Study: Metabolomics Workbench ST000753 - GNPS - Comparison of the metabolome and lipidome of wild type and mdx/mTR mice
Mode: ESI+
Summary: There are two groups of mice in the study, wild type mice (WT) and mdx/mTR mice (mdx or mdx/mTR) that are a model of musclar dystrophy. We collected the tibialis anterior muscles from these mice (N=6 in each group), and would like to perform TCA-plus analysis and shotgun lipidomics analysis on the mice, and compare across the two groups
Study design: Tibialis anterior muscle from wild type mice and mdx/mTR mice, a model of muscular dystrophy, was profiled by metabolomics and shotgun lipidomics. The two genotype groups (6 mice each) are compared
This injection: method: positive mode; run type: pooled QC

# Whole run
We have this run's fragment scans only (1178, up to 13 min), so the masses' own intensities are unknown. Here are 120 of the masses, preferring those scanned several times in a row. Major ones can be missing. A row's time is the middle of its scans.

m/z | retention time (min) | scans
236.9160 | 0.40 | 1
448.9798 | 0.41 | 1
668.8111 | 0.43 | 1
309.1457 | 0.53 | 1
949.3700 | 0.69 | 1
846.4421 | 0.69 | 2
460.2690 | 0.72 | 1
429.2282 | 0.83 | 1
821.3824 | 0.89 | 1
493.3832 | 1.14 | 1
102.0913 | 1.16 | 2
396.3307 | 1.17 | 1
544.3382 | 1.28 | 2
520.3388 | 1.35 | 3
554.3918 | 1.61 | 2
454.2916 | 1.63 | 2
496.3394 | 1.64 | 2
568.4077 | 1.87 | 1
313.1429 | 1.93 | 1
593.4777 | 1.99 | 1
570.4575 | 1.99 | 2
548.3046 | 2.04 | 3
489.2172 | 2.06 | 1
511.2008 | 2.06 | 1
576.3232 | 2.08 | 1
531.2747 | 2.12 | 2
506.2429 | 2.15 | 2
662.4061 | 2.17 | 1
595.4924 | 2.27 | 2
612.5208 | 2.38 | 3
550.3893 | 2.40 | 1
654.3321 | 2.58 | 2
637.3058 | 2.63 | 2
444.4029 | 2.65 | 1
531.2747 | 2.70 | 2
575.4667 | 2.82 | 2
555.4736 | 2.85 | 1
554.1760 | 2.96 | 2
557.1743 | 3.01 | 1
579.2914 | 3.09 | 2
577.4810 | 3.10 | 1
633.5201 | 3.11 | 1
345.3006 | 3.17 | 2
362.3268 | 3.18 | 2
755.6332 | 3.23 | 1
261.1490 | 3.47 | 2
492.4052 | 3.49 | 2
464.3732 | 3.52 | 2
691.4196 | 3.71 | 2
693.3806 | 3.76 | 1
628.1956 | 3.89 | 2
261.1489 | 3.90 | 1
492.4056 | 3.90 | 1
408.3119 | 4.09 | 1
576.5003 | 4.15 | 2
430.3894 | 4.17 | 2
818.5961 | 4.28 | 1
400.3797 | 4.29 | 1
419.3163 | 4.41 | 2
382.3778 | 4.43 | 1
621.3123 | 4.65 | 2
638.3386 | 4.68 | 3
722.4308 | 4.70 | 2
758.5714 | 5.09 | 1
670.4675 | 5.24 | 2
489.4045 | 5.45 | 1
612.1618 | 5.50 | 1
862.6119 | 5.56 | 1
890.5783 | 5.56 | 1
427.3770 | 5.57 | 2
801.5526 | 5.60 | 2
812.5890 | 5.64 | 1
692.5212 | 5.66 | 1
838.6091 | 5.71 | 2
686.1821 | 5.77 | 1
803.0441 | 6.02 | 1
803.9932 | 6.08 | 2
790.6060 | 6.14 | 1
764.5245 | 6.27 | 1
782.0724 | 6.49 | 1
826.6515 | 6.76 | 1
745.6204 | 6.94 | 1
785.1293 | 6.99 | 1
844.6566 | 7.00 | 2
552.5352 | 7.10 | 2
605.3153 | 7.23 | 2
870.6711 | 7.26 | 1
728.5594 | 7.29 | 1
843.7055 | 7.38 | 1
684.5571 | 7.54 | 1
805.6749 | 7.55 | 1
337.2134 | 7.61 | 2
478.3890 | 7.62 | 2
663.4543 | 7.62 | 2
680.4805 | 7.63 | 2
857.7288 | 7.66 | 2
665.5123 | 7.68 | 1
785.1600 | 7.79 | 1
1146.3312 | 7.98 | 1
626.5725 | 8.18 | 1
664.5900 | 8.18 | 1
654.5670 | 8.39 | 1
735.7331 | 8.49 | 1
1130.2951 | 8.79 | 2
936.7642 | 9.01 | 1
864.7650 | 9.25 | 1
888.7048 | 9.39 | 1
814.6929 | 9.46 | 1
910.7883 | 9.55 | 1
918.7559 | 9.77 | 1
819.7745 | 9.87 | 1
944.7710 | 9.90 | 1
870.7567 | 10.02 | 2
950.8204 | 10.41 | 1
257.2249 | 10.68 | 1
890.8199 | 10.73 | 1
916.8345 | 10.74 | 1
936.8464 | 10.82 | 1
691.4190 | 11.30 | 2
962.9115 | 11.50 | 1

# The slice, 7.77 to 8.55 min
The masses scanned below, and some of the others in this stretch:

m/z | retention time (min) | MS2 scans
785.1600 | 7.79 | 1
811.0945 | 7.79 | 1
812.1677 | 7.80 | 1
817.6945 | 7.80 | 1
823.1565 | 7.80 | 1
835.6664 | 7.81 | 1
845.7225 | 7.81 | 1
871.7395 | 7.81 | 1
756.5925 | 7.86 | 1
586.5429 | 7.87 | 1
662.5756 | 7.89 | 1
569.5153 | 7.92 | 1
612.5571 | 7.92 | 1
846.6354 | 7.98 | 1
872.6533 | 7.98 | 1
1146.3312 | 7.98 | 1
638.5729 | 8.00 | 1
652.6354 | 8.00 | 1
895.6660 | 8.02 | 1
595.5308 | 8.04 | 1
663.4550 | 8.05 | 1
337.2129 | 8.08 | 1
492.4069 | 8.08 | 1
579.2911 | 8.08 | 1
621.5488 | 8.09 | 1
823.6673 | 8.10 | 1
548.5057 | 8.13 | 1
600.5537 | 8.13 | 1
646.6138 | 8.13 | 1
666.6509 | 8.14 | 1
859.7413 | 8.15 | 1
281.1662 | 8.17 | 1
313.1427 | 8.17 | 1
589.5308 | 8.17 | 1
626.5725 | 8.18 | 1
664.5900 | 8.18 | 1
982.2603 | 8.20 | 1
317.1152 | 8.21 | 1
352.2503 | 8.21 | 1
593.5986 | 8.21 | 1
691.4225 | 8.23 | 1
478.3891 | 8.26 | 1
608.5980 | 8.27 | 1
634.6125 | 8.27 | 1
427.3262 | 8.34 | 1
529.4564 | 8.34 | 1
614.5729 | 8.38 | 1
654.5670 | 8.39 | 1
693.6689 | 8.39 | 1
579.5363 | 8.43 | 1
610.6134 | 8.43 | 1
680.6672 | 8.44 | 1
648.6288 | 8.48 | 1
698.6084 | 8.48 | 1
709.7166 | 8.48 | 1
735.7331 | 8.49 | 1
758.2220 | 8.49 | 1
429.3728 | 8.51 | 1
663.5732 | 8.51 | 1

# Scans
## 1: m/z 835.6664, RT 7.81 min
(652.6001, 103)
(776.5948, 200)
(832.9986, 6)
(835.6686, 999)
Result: Lipid SM 42:2;O2 (C47H93N2O6P, [M+Na]+); chains and positions are not fixed.
Annotated peaks:
  835.6686 precursor
  776.5948 C44H84NNaO6P+

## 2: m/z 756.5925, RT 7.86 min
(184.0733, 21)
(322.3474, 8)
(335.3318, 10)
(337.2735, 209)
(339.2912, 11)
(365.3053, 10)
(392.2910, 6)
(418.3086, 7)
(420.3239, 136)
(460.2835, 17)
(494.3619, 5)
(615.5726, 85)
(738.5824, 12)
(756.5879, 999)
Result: Ion formula C43H83NO7P+; adduct and structure open.
Annotated peaks:
  756.5879 precursor
  738.5824 C43H81NO6P+
  615.5726 C41H75O3+
  460.2835 C23H43NO6P+
  420.3239 C22H47NO4P+
  365.3053 C23H41O3+
  337.2735 C21H37O3+
  335.3318 C23H43O+
  184.0733 C5H15NO4P+

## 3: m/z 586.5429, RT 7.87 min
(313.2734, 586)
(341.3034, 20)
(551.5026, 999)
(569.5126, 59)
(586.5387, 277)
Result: diacylglycerol; DG 16:0_16:0; C35H68O5; [M+NH4]+. Branching and the place of the chain on the backbone are not determined.
Annotated peaks:
  586.5387 precursor
  569.5126 C35H69O5+
  551.5026 C35H67O4+
  313.2734 C19H37O3+

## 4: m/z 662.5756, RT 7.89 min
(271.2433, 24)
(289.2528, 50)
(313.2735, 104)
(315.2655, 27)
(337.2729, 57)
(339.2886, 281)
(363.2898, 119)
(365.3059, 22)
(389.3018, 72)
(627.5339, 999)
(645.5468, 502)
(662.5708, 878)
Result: diacylglycerol; DG 38:4; C41H72O5; [M+NH4]+.
Annotated peaks:
  662.5708 precursor
  645.5468 C41H73O5+
  627.5339 C41H71O4+
  363.2898 C23H39O3+
  339.2886 C21H39O3+
  337.2729 C21H37O3+
  313.2735 C19H37O3+
  289.2528 C20H33O+

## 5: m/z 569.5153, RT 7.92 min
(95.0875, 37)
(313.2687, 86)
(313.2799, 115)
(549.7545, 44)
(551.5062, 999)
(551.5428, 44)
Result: Elutes with scan 3, and the two masses fit one molecule, C35H68O5, as [M+NH4]+ there and [M+H]+ here. So this ion is probably C35H69O5+.
Annotated peaks:
  551.5062 C35H67O4+

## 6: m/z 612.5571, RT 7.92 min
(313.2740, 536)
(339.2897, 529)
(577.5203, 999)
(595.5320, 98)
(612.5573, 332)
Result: Lipid: DG 16:0_18:1 (C37H70O5, [M+NH4]+).
Annotated peaks:
  612.5573 precursor
  595.5320 C37H71O5+
  577.5203 C37H69O4+
  339.2897 C21H39O3+
  313.2740 C19H37O3+

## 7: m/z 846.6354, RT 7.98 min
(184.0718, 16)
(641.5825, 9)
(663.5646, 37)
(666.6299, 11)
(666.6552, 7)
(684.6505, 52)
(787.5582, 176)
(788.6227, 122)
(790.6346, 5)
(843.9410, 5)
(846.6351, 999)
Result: Lipid PC O-40:4 (C48H90NO7P, [M+Na]+); chains and positions are not fixed.
Annotated peaks:
  846.6351 precursor
  787.5582 C45H81NaO7P+

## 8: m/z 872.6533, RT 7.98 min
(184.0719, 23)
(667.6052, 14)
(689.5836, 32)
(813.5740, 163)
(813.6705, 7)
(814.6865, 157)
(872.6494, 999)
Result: Lipid PC O-42:5 (C50H92NO7P, [M+Na]+); chains and positions are not fixed.
Annotated peaks:
  872.6494 precursor
  813.5740 C47H83NaO7P+

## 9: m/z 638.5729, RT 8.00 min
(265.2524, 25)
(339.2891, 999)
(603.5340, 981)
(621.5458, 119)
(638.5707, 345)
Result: Lipid: DG 18:1_18:1 (C39H72O5, [M+NH4]+).
Annotated peaks:
  638.5707 precursor
  621.5458 C39H73O5+
  603.5340 C39H71O4+
  339.2891 C21H39O3+

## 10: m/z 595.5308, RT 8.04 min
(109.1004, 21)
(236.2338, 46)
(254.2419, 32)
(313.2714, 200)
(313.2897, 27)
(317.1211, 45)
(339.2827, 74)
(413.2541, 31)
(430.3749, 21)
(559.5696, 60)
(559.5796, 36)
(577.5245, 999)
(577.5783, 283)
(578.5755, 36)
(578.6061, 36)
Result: Ion formula C37H71O5+; adduct and structure open. A better scan would help confirm this.

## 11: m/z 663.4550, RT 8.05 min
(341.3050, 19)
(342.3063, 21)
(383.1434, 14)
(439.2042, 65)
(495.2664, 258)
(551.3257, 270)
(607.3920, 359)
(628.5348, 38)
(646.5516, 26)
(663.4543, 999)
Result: [M+H]+, C42H63O4P, CC(C)(C)c1ccc(OP(=O)(Oc2ccc(C(C)(C)C)cc2C(C)(C)C)Oc2ccc(C(C)(C)C)cc2C(C)(C)C)c(C(C)(C)C)c1, Tris(2,4-di-tert-butylphenyl)phosphate [level 2].
Annotated peaks:
  663.4543 precursor
  607.3920 C38H56O4P+
  551.3257 C34H48O4P+
  495.2664 C30H40O4P+
  439.2042 C26H32O4P+

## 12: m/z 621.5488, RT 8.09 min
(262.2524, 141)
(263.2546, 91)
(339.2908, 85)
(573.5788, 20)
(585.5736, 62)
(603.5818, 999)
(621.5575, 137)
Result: Ion formula probably C39H73O5+. Much of the strong signal is not assigned to this ion.

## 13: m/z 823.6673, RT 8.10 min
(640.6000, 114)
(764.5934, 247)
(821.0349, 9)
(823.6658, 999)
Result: C46H93N2NaO6P+; most likely C46H93N2O6P as [M+Na]+. No structure assigned. Likely class: Sphingolipids.
Annotated peaks:
  823.6658 precursor
  764.5934 C43H84NNaO6P+

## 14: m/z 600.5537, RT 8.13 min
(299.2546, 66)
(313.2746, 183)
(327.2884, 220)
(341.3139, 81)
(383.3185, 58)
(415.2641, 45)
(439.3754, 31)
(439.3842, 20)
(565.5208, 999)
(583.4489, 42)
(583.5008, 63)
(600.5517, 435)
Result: [M+NH4]+ of DG 16:0_17:0, C36H70O5 (rule-based lipid annotation).
Annotated peaks:
  600.5517 precursor
  565.5208 C36H69O4+
  327.2884 C20H39O3+
  313.2746 C19H37O3+

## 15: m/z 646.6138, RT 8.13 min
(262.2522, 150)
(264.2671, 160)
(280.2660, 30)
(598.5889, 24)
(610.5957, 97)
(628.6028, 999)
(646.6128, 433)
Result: Ion formula C42H80NO3+; adduct and structure open.
Annotated peaks:
  646.6128 precursor
  628.6028 C42H78NO2+
  610.5957 C42H76NO+
  264.2671 C18H34N+
  262.2522 C18H32N+

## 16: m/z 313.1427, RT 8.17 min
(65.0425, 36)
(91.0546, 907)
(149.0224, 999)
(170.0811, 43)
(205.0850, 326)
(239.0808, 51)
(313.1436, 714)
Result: Likely Benzyl butyl phthalate, CCCCOC(=O)c1ccccc1C(=O)OCc1ccccc1 or a close isomer (C19H20O4, [M+H]+).
Annotated peaks:
  313.1436 precursor
  205.0850 C12H13O3+
  149.0224 C8H5O3+
  91.0546 C7H7+
Candidates for C19H20O4 [M+H]+, with the chance of each:
  Benzyl butyl phthalate, CCCCOC(=O)c1ccccc1C(=O)OCc1ccccc1, p=45%
  not listed, p=55%

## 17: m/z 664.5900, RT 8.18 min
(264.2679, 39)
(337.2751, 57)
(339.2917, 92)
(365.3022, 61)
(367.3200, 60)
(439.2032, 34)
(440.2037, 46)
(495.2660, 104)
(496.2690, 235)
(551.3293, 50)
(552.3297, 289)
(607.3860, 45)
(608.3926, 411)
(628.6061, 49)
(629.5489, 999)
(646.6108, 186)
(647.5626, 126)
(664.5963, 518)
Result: C41H78NO5+; most likely C41H74O5 as [M+NH4]+. No structure assigned.

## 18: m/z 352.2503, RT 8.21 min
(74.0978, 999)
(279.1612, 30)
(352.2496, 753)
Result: Ion formula probably C20H34NO4+. A better scan would help confirm this.

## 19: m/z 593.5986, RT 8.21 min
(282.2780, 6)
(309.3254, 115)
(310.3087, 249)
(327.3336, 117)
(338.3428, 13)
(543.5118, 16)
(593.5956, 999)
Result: Likely CCCCCCCCCCCCCCCCCC(=O)NCCNC(=O)CCCCCCCCCCCCCCCCC or a close isomer (C38H76N2O2, [M+H]+).
Annotated peaks:
  593.5956 precursor
  338.3428 C22H44NO+
  310.3087 C20H40NO+
  309.3254 C20H41N2+

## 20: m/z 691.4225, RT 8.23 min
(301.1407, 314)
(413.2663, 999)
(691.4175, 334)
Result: Ion formula probably C40H60NaO8+. A better scan would help confirm this.
Annotated peaks:
  691.4175 precursor
  301.1407 C16H22NaO4+

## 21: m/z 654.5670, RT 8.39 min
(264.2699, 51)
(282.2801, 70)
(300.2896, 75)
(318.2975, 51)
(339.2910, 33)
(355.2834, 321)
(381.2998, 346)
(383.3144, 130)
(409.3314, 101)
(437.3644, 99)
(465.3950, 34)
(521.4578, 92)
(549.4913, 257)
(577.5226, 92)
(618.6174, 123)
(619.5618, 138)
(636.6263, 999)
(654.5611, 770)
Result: Ion formula probably C39H76NO6+.

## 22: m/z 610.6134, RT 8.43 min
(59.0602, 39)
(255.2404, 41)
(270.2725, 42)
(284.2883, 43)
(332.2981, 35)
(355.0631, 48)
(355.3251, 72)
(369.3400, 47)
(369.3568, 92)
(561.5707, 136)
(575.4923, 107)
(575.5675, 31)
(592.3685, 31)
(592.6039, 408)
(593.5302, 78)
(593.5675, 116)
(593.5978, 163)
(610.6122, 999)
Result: C39H80NO3+; most likely C39H79NO3 as [M+H]+. No structure assigned.

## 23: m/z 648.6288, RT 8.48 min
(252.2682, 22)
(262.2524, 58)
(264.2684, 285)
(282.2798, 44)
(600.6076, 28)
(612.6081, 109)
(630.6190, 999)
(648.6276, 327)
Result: Tentatively the lipid Cer 42:2;O2 (C42H81NO3, [M+H]+).
Annotated peaks:
  648.6276 precursor
  630.6190 C42H80NO2+
  612.6081 C42H78NO+
  282.2798 C18H36NO+
  264.2684 C18H34N+
  262.2524 C18H32N+

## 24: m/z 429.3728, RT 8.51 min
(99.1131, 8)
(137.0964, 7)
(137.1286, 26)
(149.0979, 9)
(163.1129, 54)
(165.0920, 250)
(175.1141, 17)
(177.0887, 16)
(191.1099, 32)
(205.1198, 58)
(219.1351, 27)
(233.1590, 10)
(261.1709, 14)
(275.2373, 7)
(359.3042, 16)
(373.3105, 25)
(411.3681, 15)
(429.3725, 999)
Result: Ion formula probably C29H49O2+. This spectrum alone may not be enough to confirm it.
Annotated peaks:
  429.3725 precursor
  373.3105 C25H41O2+
  165.0920 C10H13O2+
Candidates for C29H48O2 [M+H]+, with the chance of each:
  CCC(CCC(C)C1CCC2C3C(=O)C=C4CC(O)CCC4(C)C3CCC12C)C(C)C, p=19%
  Stigmastane-3,6-dione, CCC(CCC(C)C1CCC2C3CC(=O)C4CC(=O)CCC4(C)C3CCC12C)C(C)C, p=3%
  CCC(CCC(C)C1CCC2C3C(C=O)=C4CC(O)CCC4(C)C3CCC12C)C(C)C, p=3%
  not listed, p=75%

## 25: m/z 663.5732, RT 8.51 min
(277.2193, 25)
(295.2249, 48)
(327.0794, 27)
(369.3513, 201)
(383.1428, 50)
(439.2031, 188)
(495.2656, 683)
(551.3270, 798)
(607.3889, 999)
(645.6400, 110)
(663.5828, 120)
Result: Ion formula C45H75O3+; adduct and structure open. A better scan would help confirm this. Much of the strong signal is not assigned to this ion.

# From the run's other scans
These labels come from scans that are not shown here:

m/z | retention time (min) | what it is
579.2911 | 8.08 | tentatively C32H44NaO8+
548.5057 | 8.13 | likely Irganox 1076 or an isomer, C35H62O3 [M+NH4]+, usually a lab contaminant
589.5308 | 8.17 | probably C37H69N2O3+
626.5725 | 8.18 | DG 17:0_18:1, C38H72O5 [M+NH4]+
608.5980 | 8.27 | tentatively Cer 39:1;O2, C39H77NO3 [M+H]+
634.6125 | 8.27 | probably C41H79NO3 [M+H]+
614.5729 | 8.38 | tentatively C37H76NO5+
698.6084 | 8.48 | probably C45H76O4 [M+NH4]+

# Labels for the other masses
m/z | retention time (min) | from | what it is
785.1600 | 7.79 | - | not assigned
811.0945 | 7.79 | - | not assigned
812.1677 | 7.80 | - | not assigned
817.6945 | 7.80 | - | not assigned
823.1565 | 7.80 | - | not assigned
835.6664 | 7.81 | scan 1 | SM 42:2;O2, C47H93N2O6P [M+Na]+
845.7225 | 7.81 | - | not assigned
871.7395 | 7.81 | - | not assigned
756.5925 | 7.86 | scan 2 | C43H83NO7P+
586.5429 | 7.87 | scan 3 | DG 16:0_16:0, C35H68O5 [M+NH4]+
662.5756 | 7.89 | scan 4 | DG 38:4, C41H72O5 [M+NH4]+
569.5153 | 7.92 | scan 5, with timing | probably [M+H]+ of the molecule that gives 586.5429 (DG 16:0_16:0)
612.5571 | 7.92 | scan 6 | DG 16:0_18:1, C37H70O5 [M+NH4]+
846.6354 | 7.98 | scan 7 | PC O-40:4, C48H90NO7P [M+Na]+
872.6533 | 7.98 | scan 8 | PC O-42:5, C50H92NO7P [M+Na]+
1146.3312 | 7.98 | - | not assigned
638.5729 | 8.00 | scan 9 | DG 18:1_18:1, C39H72O5 [M+NH4]+
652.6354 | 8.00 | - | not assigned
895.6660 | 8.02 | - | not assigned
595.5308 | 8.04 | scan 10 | probably C37H71O5+
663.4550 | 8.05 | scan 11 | putatively Tris(2,4-di-tert-butylphenyl)phosphate, C42H63O4P [M+H]+, usually a lab contaminant
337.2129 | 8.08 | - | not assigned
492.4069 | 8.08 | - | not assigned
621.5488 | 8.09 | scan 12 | tentatively C39H73O5+ (the spectrum may be mixed)
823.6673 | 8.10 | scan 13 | probably C46H93N2O6P [M+Na]+
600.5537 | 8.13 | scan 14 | DG 16:0_17:0, C36H70O5 [M+NH4]+
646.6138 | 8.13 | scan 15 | C42H80NO3+
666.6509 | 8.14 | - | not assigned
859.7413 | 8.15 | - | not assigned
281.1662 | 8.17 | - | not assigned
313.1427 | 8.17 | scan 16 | likely Benzyl butyl phthalate or an isomer, C19H20O4 [M+H]+, usually a lab contaminant
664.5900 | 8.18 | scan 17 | probably C41H74O5 [M+NH4]+
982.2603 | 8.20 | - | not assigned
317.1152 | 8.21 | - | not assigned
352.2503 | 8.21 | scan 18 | tentatively C20H34NO4+
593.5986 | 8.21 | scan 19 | likely CCCCCCCCCCCCCCCCCC(=O)NCCNC(=O)CCCCCCCCCCCCCCCCC or an isomer, C38H76N2O2 [M+H]+, usually a lab contaminant
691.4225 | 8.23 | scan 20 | tentatively C40H60NaO8+
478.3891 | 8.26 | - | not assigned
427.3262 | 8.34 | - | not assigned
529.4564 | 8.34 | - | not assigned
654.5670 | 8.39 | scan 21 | tentatively C39H76NO6+
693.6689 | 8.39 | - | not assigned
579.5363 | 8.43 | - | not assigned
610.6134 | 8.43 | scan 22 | probably C39H79NO3 [M+H]+
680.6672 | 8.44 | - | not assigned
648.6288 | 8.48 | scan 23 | tentatively Cer 42:2;O2, C42H81NO3 [M+H]+
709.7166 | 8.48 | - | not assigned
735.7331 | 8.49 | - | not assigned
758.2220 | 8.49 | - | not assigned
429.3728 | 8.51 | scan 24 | tentatively C29H49O2+
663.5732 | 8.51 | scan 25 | probably C45H75O3+ (the spectrum may be mixed)

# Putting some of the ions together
- At 7.87 min, 2 masses probably come from one molecule, DG 16:0_16:0 (C35H68O5): 586.5429 [M+NH4]+ and 569.5153 [M+H]+.